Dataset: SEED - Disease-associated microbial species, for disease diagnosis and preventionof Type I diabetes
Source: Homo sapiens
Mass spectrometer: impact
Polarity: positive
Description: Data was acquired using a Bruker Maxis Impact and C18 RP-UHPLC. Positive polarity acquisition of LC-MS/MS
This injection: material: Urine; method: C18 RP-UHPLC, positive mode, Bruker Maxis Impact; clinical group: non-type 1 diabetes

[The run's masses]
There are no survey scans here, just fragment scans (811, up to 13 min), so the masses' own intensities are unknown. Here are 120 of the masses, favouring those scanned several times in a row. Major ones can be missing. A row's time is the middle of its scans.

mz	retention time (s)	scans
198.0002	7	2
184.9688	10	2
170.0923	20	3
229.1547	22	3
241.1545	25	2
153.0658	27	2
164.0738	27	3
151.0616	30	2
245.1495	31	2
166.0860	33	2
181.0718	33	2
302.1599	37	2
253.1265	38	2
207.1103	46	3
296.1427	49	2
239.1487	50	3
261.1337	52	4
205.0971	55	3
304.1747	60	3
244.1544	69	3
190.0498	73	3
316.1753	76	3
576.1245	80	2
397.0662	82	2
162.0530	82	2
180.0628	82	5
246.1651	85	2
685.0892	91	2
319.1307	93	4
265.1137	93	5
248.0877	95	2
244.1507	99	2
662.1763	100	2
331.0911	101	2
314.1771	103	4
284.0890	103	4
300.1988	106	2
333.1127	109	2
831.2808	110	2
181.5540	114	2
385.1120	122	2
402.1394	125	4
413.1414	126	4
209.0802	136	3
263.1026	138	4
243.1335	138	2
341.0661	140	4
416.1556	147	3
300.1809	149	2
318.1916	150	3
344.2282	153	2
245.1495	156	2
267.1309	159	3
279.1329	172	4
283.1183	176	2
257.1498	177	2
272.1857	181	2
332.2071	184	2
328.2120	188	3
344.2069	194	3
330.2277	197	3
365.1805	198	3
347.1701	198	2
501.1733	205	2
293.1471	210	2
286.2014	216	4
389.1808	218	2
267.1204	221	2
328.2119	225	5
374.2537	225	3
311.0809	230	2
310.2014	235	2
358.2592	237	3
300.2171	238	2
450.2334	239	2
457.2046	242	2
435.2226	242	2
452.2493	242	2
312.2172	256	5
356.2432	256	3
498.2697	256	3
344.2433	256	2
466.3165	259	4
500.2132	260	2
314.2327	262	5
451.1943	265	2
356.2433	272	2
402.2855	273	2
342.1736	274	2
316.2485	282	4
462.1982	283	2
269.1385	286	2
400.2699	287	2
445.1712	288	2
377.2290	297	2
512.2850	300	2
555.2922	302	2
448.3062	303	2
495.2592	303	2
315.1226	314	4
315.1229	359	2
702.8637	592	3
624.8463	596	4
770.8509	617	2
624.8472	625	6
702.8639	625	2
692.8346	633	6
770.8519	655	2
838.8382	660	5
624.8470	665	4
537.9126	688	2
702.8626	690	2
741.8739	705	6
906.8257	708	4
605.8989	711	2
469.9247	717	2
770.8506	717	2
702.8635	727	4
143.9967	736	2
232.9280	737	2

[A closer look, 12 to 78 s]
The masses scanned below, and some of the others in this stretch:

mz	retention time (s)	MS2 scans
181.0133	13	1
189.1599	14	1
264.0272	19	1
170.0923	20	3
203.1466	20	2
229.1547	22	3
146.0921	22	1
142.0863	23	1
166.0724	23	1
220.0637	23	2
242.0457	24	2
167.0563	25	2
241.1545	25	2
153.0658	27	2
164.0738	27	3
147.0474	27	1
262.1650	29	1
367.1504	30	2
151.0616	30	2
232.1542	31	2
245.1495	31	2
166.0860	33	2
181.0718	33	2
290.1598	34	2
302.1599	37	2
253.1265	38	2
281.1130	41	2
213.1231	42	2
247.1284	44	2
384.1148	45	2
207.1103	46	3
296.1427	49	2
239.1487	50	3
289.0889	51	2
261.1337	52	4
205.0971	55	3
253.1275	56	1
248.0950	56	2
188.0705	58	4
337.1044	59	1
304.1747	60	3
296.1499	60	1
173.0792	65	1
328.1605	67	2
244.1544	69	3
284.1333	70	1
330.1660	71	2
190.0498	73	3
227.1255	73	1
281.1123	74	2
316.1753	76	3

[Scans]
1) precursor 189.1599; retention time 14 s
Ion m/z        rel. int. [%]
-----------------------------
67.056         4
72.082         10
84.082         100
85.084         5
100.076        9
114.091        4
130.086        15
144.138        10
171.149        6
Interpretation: Ion formula C9H21N2O2+; adduct and structure open. This scan alone may not settle the call.
Annotated peaks:
- 171.149 C9H19N2O+ (loss of H2O)
- 144.138 C8H18NO+ (loss of CH3NO)
- 130.086 C6H12NO2+ (loss of C3H9N)
- 114.091 C6H12NO+ (loss of C3H9NO)
- 100.076 C5H10NO+ (loss of C4H11NO)
- 84.082 C5H10N+

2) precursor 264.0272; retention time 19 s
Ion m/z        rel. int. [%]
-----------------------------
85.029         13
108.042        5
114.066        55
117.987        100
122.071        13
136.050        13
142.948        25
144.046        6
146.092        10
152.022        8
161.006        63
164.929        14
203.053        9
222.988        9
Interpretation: Low-mass fragments fit 122.071 C6H8N3+, 114.066 C4H8N3O+, 85.029 C4H5O2+.

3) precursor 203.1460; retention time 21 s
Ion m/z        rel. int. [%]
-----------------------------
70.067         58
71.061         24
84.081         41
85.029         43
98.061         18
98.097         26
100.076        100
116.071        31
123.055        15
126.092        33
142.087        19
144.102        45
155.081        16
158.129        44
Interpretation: Unknown.

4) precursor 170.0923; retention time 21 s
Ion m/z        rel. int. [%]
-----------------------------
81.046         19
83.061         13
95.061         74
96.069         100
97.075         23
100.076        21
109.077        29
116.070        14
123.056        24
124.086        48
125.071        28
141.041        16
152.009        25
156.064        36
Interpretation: Tentatively 3-methylhistidine, Cn1cncc1CC(N)C(=O)O (C7H11N3O2, [M+H]+). Class: Carboxylic acids and derivatives.
Annotated peaks:
- 125.071 C6H9N2O+ (loss of CH3NO)
- 124.086 C6H10N3+ (loss of CH2O2)
- 123.056 C6H7N2O+ (loss of CH5NO)
- 116.070 C5H10NO2+ (loss of C2H2N2)
- 109.077 C6H9N2+ (loss of CH3NO2)
- 100.076 C5H10NO+ (loss of C2H2N2O)
- 97.075 C5H9N2+ (loss of C2H3NO2)
- 95.061 C5H7N2+ (loss of C2H5NO2)
- 83.061 C4H7N2+ (loss of C3H5NO2)
Possible structures for C7H11N3O2 [M+H]+ (probability):
- 3-methylhistidine, Cn1cncc1CC(N)C(=O)O: 69%
- 1-Methyl-L-histidine, Cn1cnc(CC(N)C(=O)O)c1: 5%
- none of these: 26%

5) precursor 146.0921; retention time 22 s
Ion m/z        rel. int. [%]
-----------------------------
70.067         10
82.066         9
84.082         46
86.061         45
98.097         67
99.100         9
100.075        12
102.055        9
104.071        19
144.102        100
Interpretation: Ion formula C5H12N3O2+; adduct and structure open. This scan alone may not settle the call. Much of the strong signal is not assigned to this ion.

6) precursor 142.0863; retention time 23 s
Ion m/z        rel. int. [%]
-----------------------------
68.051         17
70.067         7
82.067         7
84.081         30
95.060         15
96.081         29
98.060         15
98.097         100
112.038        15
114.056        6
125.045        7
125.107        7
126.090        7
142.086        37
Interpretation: Ion formula C7H12NO2+; adduct and structure open. Possibly formed in the source.
Annotated peaks:
- 142.086 C7H12NO2+ precursor
- 114.056 C5H8NO2+ (loss of C2H4)
- 98.097 C6H12N+ (loss of CO2)
- 98.060 C5H8NO+ (loss of C2H4O)
- 96.081 C6H10N+ (loss of CH2O2)
- 84.081 C5H10N+ (loss of C2H2O2)

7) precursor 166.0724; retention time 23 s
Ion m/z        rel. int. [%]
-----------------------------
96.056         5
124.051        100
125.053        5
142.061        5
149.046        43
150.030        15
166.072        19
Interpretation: Likely formula C6H7N5O ([M+H]+, ion C6H8N5O+).
Annotated peaks:
- 166.072 C6H8N5O+ precursor
- 149.046 C6H5N4O+ (loss of NH3)
- 124.051 C5H6N3O+ (loss of CH2N2)
- 96.056 C4H6N3+ (loss of C2H2N2O)
Possible structures for C6H7N5O [M+H]+ (probability):
- 7-MeG, Cn1cnc2nc(N)nc(O)c21: 16%
- 1-Methylguanine, Cn1c(N)nc2nc[nH]c2c1=O: 6%
- 9-Methylguanine, Cn1cnc2c(O)nc(N)nc21: 4%
- none of these: 74%

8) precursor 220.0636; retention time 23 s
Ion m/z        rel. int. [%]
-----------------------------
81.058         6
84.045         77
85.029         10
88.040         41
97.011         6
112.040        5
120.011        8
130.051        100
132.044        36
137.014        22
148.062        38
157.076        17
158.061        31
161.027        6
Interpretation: Likely formula C8H13NO4S ([M+H]+, ion C8H14NO4S+).
Annotated peaks:
- 161.027 C6H9O3S+ (loss of C2H5NO)
- 132.044 C8H6NO+
- 130.051 C5H8NO3+ (loss of C3H6OS)
- 120.011 C3H6NO2S+
- 112.040 C5H6NO2+
- 97.011 C5H5S+
- 88.040 C3H6NO2+
- 85.029 C4H5O2+
- 84.045 C4H6NO+

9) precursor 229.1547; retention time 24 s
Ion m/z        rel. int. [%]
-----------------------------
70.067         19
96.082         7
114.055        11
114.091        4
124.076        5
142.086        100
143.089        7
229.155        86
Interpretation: Tentatively Tmap, CC(C(=O)N1CCCC1C(=O)[O-])[N+](C)(C)C (C11H21N2O3, [M]+).
Annotated peaks:
- 229.155 C11H21N2O3+ precursor
- 142.086 C7H12NO2+ (loss of C4H9NO)
- 124.076 C7H10NO+
- 114.091 C6H12NO+
- 114.055 C5H8NO2+
- 96.082 C6H10N+
Possible structures (probability):
- Tmap, CC(C(=O)N1CCCC1C(=O)[O-])[N+](C)(C)C as [M]+: 68%
- C[N+](C)(C)CCC(=O)N1CCCC1C(=O)O as [M]+ (in silico): 3%
- none of these: 29%

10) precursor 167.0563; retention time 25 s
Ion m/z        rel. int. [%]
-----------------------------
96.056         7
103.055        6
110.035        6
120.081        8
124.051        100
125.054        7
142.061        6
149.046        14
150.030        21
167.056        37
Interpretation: Likely formula C6H6N4O2 ([M+H]+, ion C6H7N4O2+).
Annotated peaks:
- 167.056 C6H7N4O2+ precursor
- 150.030 C6H4N3O2+ (loss of NH3)
- 149.046 C6H5N4O+ (loss of H2O)
- 124.051 C5H6N3O+ (loss of HNCO)
- 110.035 C4H4N3O+ (loss of C2H3NO)
- 96.056 C4H6N3+ (loss of C2HNO2)
Possible structures for C6H6N4O2 [M+H]+ (probability):
- 7-methylxanthine, Cn1cnc2nc(O)nc(O)c21: 12%
- Cn1c(O)nc(O)c2ncnc1-2 (in silico): 5%
- none of these: 83%

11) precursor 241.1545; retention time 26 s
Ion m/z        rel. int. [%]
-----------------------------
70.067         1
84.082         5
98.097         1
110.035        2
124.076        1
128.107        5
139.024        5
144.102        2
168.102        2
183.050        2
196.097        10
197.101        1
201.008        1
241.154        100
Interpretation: Ion formula C12H21N2O3+; adduct and structure open.
Annotated peaks:
- 241.154 C12H21N2O3+ precursor
- 196.097 C10H14NO3+ (loss of C2H7N)
- 168.102 C9H14NO2+ (loss of C3H7NO)
- 144.102 C7H14NO2+ (loss of C5H7NO)
- 128.107 C7H14NO+
- 124.076 C7H10NO+
- 98.097 C6H12N+

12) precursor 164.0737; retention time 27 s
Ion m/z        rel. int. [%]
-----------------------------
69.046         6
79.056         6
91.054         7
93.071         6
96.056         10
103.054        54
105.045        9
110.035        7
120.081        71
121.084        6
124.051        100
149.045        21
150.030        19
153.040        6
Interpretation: Unassigned.

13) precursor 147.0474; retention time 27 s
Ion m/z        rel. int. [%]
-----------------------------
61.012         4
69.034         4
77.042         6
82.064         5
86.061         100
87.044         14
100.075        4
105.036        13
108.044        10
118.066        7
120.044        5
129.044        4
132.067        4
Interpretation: Tentative composition C6H11O2S+. This spectrum alone may not be enough to confirm it. Much of the strong signal is not assigned to this ion.

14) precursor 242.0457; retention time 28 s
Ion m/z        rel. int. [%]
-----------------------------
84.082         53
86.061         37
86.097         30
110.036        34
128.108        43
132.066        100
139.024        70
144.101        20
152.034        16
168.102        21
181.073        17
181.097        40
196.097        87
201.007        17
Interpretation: Appears at about the same time as scan 8, and together they fit one molecule, C8H13NO4S, as [M+H]+ there and [M+Na]+ here. The ion is then C8H13NNaO4S+.
Annotated peaks:
- 152.034 C7H6NO3+
- 132.066 C5H10NO3+
- 110.036 C6H6O2+•
- 86.097 C5H12N+
- 84.082 C5H10N+

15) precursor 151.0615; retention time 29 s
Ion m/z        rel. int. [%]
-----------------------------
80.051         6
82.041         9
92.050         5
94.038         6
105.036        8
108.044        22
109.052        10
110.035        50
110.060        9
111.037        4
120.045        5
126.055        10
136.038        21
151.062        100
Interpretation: Ion formula C6H7N4O+; adduct and structure open.
Annotated peaks:
- 136.038 C5H4N4O+•
- 110.035 C4H4N3O+ (loss of C2H3N)
- 82.041 C3H4N3+ (loss of C3H3NO)

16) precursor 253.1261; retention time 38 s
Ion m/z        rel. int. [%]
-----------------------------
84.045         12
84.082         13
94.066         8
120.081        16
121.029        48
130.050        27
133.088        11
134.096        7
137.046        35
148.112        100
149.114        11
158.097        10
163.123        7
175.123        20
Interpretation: Low-mass fragments fit 130.050 C5H8NO3+, 94.066 C6H8N+.

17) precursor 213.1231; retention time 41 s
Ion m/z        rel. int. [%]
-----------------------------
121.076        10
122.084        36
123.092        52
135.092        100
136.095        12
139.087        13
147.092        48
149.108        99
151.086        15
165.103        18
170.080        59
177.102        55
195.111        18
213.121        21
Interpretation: Likely formula C10H16N2O3 ([M+H]+, ion C10H17N2O3+). Class: Diazines.
Annotated peaks:
- 213.121 C10H17N2O3+ precursor
- 177.102 C10H13N2O+ (loss of 2 H2O)
- 149.108 C9H13N2+ (loss of CH2O2 + H2O)
- 147.092 C9H11N2+
- 139.087 C7H11N2O+ (loss of C3H6O2)
- 135.092 C8H11N2+ (loss of C2H6O3)
- 123.092 C7H11N2+ (loss of C3H6O3)
- 122.084 C7H10N2+•
- 121.076 C7H9N2+ (loss of C3H8O3)
Possible structures for C10H16N2O3 [M+H]+ (probability):
- 4-(5,6-dimethylpyrazin-2-yl)butane-1,2,3-triol, Cc1ncc(CC(O)C(O)CO)nc1C: 13%
- Cc1cnc(C)c(CC(O)C(O)CO)n1 (in silico): 6%
- Cc1cnc(CC(O)C(O)CO)c(C)n1 (in silico): 3%
- none of these: 78%

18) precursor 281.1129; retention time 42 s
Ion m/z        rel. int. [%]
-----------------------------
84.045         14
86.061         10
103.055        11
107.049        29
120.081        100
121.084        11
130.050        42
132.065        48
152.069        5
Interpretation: Likely formula C13H16N2O5 ([M+H]+, ion C13H17N2O5+).
Annotated peaks:
- 132.065 C5H10NO3+
- 130.050 C5H8NO3+
- 120.081 C8H10N+
- 107.049 C7H7O+
- 103.055 C8H7+
- 86.061 C4H8NO+
- 84.045 C4H6NO+
Possible structures for C13H16N2O5 [M+H]+ (probability):
- 3-hydroxyphenylacetoylglutamine, NC(=O)CCC(NC(=O)Cc1cccc(O)c1)C(=O)O: 7%
- NC(=O)CCC(NC(=O)Cc1ccc(O)cc1)C(=O)O (in silico): 4%
- none of these: 89%

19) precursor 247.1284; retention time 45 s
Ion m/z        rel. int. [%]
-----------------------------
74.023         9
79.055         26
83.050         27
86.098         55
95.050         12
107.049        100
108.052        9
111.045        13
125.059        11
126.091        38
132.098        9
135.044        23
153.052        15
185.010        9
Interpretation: Likely formula C10H18N2O5 ([M+H]+, ion C10H19N2O5+). This scan alone may not settle the call.
Annotated peaks:
- 135.044 C8H7O2+
- 126.091 C7H12NO+
- 111.045 C6H7O2+
- 107.049 C7H7O+
- 95.050 C6H7O+
- 83.050 C5H7O+
- 74.023 C2H4NO2+

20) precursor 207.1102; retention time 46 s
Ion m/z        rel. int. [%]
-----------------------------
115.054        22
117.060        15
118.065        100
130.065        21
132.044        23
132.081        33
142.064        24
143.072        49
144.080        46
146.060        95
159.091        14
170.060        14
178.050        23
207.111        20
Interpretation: Ion formula C9H16N2NaO2+; adduct and structure open. This ion alone may not settle the call. Much of the strong signal is not assigned to this ion.

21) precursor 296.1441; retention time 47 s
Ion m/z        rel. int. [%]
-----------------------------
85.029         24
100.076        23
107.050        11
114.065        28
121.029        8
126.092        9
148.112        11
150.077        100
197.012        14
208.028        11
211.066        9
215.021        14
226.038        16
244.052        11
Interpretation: Low-mass fragments fit 148.112 C10H14N+, 107.050 C7H7O+, 100.076 C5H10NO+.

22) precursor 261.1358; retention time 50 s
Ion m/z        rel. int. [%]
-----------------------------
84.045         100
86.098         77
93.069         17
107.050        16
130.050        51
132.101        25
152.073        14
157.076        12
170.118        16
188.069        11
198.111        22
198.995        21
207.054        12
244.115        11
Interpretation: Low-mass fragments fit 170.118 C9H16NO2+, 157.076 C10H9N2+, 93.069 C7H9+, 84.045 C4H6NO+. Possible markers: 84.045 (glutamate or glutamine fragment).

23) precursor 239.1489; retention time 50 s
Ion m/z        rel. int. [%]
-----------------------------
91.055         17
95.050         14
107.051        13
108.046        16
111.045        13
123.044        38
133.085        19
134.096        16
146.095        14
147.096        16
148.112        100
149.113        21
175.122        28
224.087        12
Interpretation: Tentative composition C10H23O6+. This spectrum alone may not be enough to confirm it. Much of the strong signal is not assigned to this ion.

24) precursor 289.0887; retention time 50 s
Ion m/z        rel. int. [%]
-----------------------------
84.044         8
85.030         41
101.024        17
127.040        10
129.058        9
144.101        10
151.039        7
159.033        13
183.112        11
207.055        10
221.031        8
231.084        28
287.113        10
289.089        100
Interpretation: Low-mass fragments fit 127.040 C6H7O3+, 84.044 C4H6NO+. Possible markers: 84.044 (glutamate or glutamine fragment).

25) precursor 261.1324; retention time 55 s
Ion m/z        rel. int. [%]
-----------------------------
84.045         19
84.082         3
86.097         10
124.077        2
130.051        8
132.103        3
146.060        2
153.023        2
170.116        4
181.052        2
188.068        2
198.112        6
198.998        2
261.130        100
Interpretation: Low-mass fragments fit 132.103 C6H14NO2+, 86.097 C5H12N+, 84.045 C4H6NO+. Possible markers: 86.097 (leucine or isoleucine immonium), 84.045 (glutamate or glutamine fragment).

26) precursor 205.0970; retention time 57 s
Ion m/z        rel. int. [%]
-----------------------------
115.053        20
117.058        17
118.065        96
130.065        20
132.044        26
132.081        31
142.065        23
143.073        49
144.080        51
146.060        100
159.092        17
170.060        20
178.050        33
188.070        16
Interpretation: Likely Tryptophan, NC(Cc1c[nH]c2ccccc12)C(=O)O (C11H12N2O2, [M+H]+). Class: Indoles and derivatives.
Annotated peaks:
- 188.070 C11H10NO2+ (loss of NH3)
- 170.060 C11H8NO+ (loss of H2O + NH3)
- 159.092 C10H11N2+ tryptophan immonium
- 146.060 C9H8NO+ (loss of C2H5NO)
- 144.080 C10H10N+ (loss of CH3NO2)
- 143.073 C10H9N+•
- 142.065 C10H8N+ (loss of CH5NO2)
- 132.081 C9H10N+ (loss of C2H3NO2)
- 132.044 C8H6NO+ (loss of C3H7NO)
- 130.065 C9H8N+ indolylmethyl (quinolinium)
- 118.065 C8H8N+ (loss of C3H5NO2)
- 117.058 C8H7N+•
Possible structures for C11H12N2O2 [M+H]+ (probability):
- Tryptophan, NC(Cc1c[nH]c2ccccc12)C(=O)O: 70%
- none of these: 30%

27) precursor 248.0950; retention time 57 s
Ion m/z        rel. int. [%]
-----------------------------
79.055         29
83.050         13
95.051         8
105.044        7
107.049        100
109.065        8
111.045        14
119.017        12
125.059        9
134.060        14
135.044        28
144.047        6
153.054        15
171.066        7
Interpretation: Tentative composition C10H18NO4S+.
Annotated peaks:
- 171.066 C8H11O4+ (loss of C2H7NS)
- 153.054 C8H9O3+
- 135.044 C8H7O2+
- 119.017 C4H7O2S+
- 111.045 C6H7O2+
- 109.065 C7H9O+
- 107.049 C7H7O+
- 83.050 C5H7O+

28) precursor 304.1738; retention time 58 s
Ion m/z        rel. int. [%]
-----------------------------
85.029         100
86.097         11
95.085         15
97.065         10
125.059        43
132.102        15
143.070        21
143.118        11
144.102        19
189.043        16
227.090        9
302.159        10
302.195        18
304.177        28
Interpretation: A weak lead: CAR 7:1;O2, C14H25NO6, [M+H]+.
Annotated peaks:
- 304.177 C14H26NO6+ precursor
- 144.102 C7H14NO2+
- 143.070 C7H11O3+
- 132.102 C6H14NO2+
- 125.059 C7H9O2+
- 97.065 C6H9O+
- 95.085 C7H11+
- 85.029 C4H5O2+

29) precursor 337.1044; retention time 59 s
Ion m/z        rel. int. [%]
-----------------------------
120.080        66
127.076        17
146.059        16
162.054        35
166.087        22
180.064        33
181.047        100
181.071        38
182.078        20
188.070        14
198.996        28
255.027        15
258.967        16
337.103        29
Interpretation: Low-mass fragments fit 166.087 C9H12NO2+, 127.076 C7H11O2+.

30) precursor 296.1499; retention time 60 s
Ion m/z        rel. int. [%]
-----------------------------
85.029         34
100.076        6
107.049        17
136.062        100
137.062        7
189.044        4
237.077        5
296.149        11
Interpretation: Tentative composition C15H22NO5+. This scan alone may not settle the call.

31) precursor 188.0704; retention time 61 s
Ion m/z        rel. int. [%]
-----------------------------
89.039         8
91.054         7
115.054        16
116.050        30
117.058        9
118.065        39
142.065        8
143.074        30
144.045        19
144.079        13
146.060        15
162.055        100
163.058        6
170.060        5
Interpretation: Appears at about the same time as scan 26, and the two masses fit one molecule, C11H12N2O2, as [M+H]+ there and [M+H-NH3]+ here. So this ion is probably C11H10NO2+.
Annotated peaks:
- 170.060 C11H8NO+ (loss of H2O)
- 162.055 C9H8NO2+ (loss of C2H2)
- 146.060 C9H8NO+ (loss of C2H2O)
- 144.045 C9H6NO+ (loss of C2H4O)
- 143.074 C10H9N+•
- 142.065 C10H8N+ (loss of CH2O2)
- 118.065 C8H8N+ (loss of C3H2O2)
- 116.050 C8H6N+ (loss of C3H4O2)
- 115.054 C9H7+ (loss of C2H3NO2)
- 91.054 C7H7+ (loss of C4H3NO2)
- 89.039 C7H5+ (loss of C4H5NO2)

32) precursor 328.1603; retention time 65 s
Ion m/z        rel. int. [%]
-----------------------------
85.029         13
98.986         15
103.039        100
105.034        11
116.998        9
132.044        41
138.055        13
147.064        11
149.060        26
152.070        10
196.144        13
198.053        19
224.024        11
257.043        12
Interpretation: Low-mass fragments fit 103.039 C4H7O3+, 85.029 C4H5O2+.

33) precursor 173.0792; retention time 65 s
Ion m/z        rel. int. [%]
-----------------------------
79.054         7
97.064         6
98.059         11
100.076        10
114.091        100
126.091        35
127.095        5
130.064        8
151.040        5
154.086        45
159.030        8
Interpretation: Low-mass fragments fit 100.076 C5H10NO+, 79.054 C6H7+.

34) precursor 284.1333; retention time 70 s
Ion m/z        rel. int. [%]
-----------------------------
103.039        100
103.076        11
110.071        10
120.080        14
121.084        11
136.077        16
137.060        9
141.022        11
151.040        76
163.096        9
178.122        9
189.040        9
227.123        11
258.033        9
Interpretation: Low-mass fragments fit 137.060 C8H9O2+, 110.071 C5H8N3+, 103.039 C4H7O3+.

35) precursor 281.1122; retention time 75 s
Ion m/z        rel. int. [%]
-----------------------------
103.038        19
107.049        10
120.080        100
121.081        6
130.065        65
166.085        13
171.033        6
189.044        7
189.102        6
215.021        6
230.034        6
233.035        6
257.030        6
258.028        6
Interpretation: Tentative composition C13H17N2O5+. This scan alone may not settle the call.
Annotated peaks:
- 189.102 C11H13N2O+ (loss of C2H4O4)
- 166.085 C9H12NO2+
- 130.065 C9H8N+
- 120.080 C8H10N+
- 107.049 C7H7O+
- 103.038 C4H7O3+

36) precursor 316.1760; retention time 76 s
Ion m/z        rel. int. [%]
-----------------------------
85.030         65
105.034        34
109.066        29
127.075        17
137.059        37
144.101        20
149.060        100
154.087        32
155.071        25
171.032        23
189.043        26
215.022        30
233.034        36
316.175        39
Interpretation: Tentative composition C15H26NO6+.
Annotated peaks:
- 316.175 C15H26NO6+ precursor
- 155.071 C8H11O3+
- 154.087 C8H12NO2+
- 149.060 C9H9O2+
- 144.101 C7H14NO2+
- 137.059 C8H9O2+
- 127.075 C7H11O2+
- 105.034 C7H5O+

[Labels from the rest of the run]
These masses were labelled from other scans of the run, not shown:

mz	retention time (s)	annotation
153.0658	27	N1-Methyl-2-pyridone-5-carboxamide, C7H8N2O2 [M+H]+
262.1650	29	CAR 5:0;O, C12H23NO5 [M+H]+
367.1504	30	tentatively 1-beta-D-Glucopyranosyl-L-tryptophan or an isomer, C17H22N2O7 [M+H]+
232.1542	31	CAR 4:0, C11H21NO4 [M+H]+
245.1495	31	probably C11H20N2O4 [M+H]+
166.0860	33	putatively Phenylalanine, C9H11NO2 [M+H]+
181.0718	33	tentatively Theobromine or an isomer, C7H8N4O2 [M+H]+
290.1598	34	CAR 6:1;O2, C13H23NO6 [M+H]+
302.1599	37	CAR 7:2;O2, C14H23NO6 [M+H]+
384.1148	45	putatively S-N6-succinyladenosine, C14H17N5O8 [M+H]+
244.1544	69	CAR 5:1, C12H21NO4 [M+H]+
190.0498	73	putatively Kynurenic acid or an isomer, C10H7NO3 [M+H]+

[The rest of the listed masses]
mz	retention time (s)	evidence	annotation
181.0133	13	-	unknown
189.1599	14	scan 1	probably C9H21N2O2+
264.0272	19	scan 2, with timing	probably [M+2Na-H]+ of the molecule that gives 220.0637 (C8H13NO4S)
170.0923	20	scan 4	tentatively 3-methylhistidine, C7H11N3O2 [M+H]+
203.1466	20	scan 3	unknown
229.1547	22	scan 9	tentatively Tmap, C11H21N2O3 [M]+
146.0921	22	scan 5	probably C5H12N3O2+ (the spectrum may be mixed)
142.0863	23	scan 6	C7H12NO2+
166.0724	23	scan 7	probably C6H7N5O [M+H]+
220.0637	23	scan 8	probably C8H13NO4S [M+H]+
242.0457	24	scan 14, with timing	probably [M+Na]+ of the molecule that gives 220.0637 (C8H13NO4S)
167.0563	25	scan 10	probably C6H6N4O2 [M+H]+
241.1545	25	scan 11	C12H21N2O3+
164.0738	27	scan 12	unknown
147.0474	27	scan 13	tentatively C6H11O2S+ (the spectrum may be mixed)
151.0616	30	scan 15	C6H7N4O+
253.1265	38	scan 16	unknown
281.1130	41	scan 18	probably C13H16N2O5 [M+H]+
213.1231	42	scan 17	probably C10H16N2O3 [M+H]+
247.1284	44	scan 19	probably C10H18N2O5 [M+H]+
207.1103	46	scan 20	probably C9H16N2NaO2+ (the spectrum may be mixed)
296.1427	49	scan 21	unknown
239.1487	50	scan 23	tentatively C10H23O6+ (the spectrum may be mixed)
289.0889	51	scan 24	unknown
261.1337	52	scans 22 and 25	unknown
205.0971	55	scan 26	likely Tryptophan, C11H12N2O2 [M+H]+
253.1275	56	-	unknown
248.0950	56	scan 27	tentatively C10H18NO4S+
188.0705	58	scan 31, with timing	probably [M+H-NH3]+ of the molecule that gives 205.0971 (likely Tryptophan)
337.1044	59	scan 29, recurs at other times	unknown (perhaps background, or a peak's tail)
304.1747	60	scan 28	tentatively CAR 7:1;O2, C14H25NO6 [M+H]+
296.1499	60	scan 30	tentatively C15H22NO5+
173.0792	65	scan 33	unknown
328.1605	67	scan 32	unknown
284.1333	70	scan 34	unknown
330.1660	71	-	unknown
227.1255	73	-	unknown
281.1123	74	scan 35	tentatively C13H17N2O5+
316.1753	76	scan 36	tentatively C15H26NO6+

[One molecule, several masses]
- At 23 s, 3 masses probably come from one molecule, C8H13NO4S: 220.0637 [M+H]+, 242.0457 [M+Na]+ and 264.0272 [M+2Na-H]+.
- At 55 s, 2 masses probably come from one molecule, likely Tryptophan (C11H12N2O2): 205.0971 [M+H]+ and 188.0705 [M+H-NH3]+.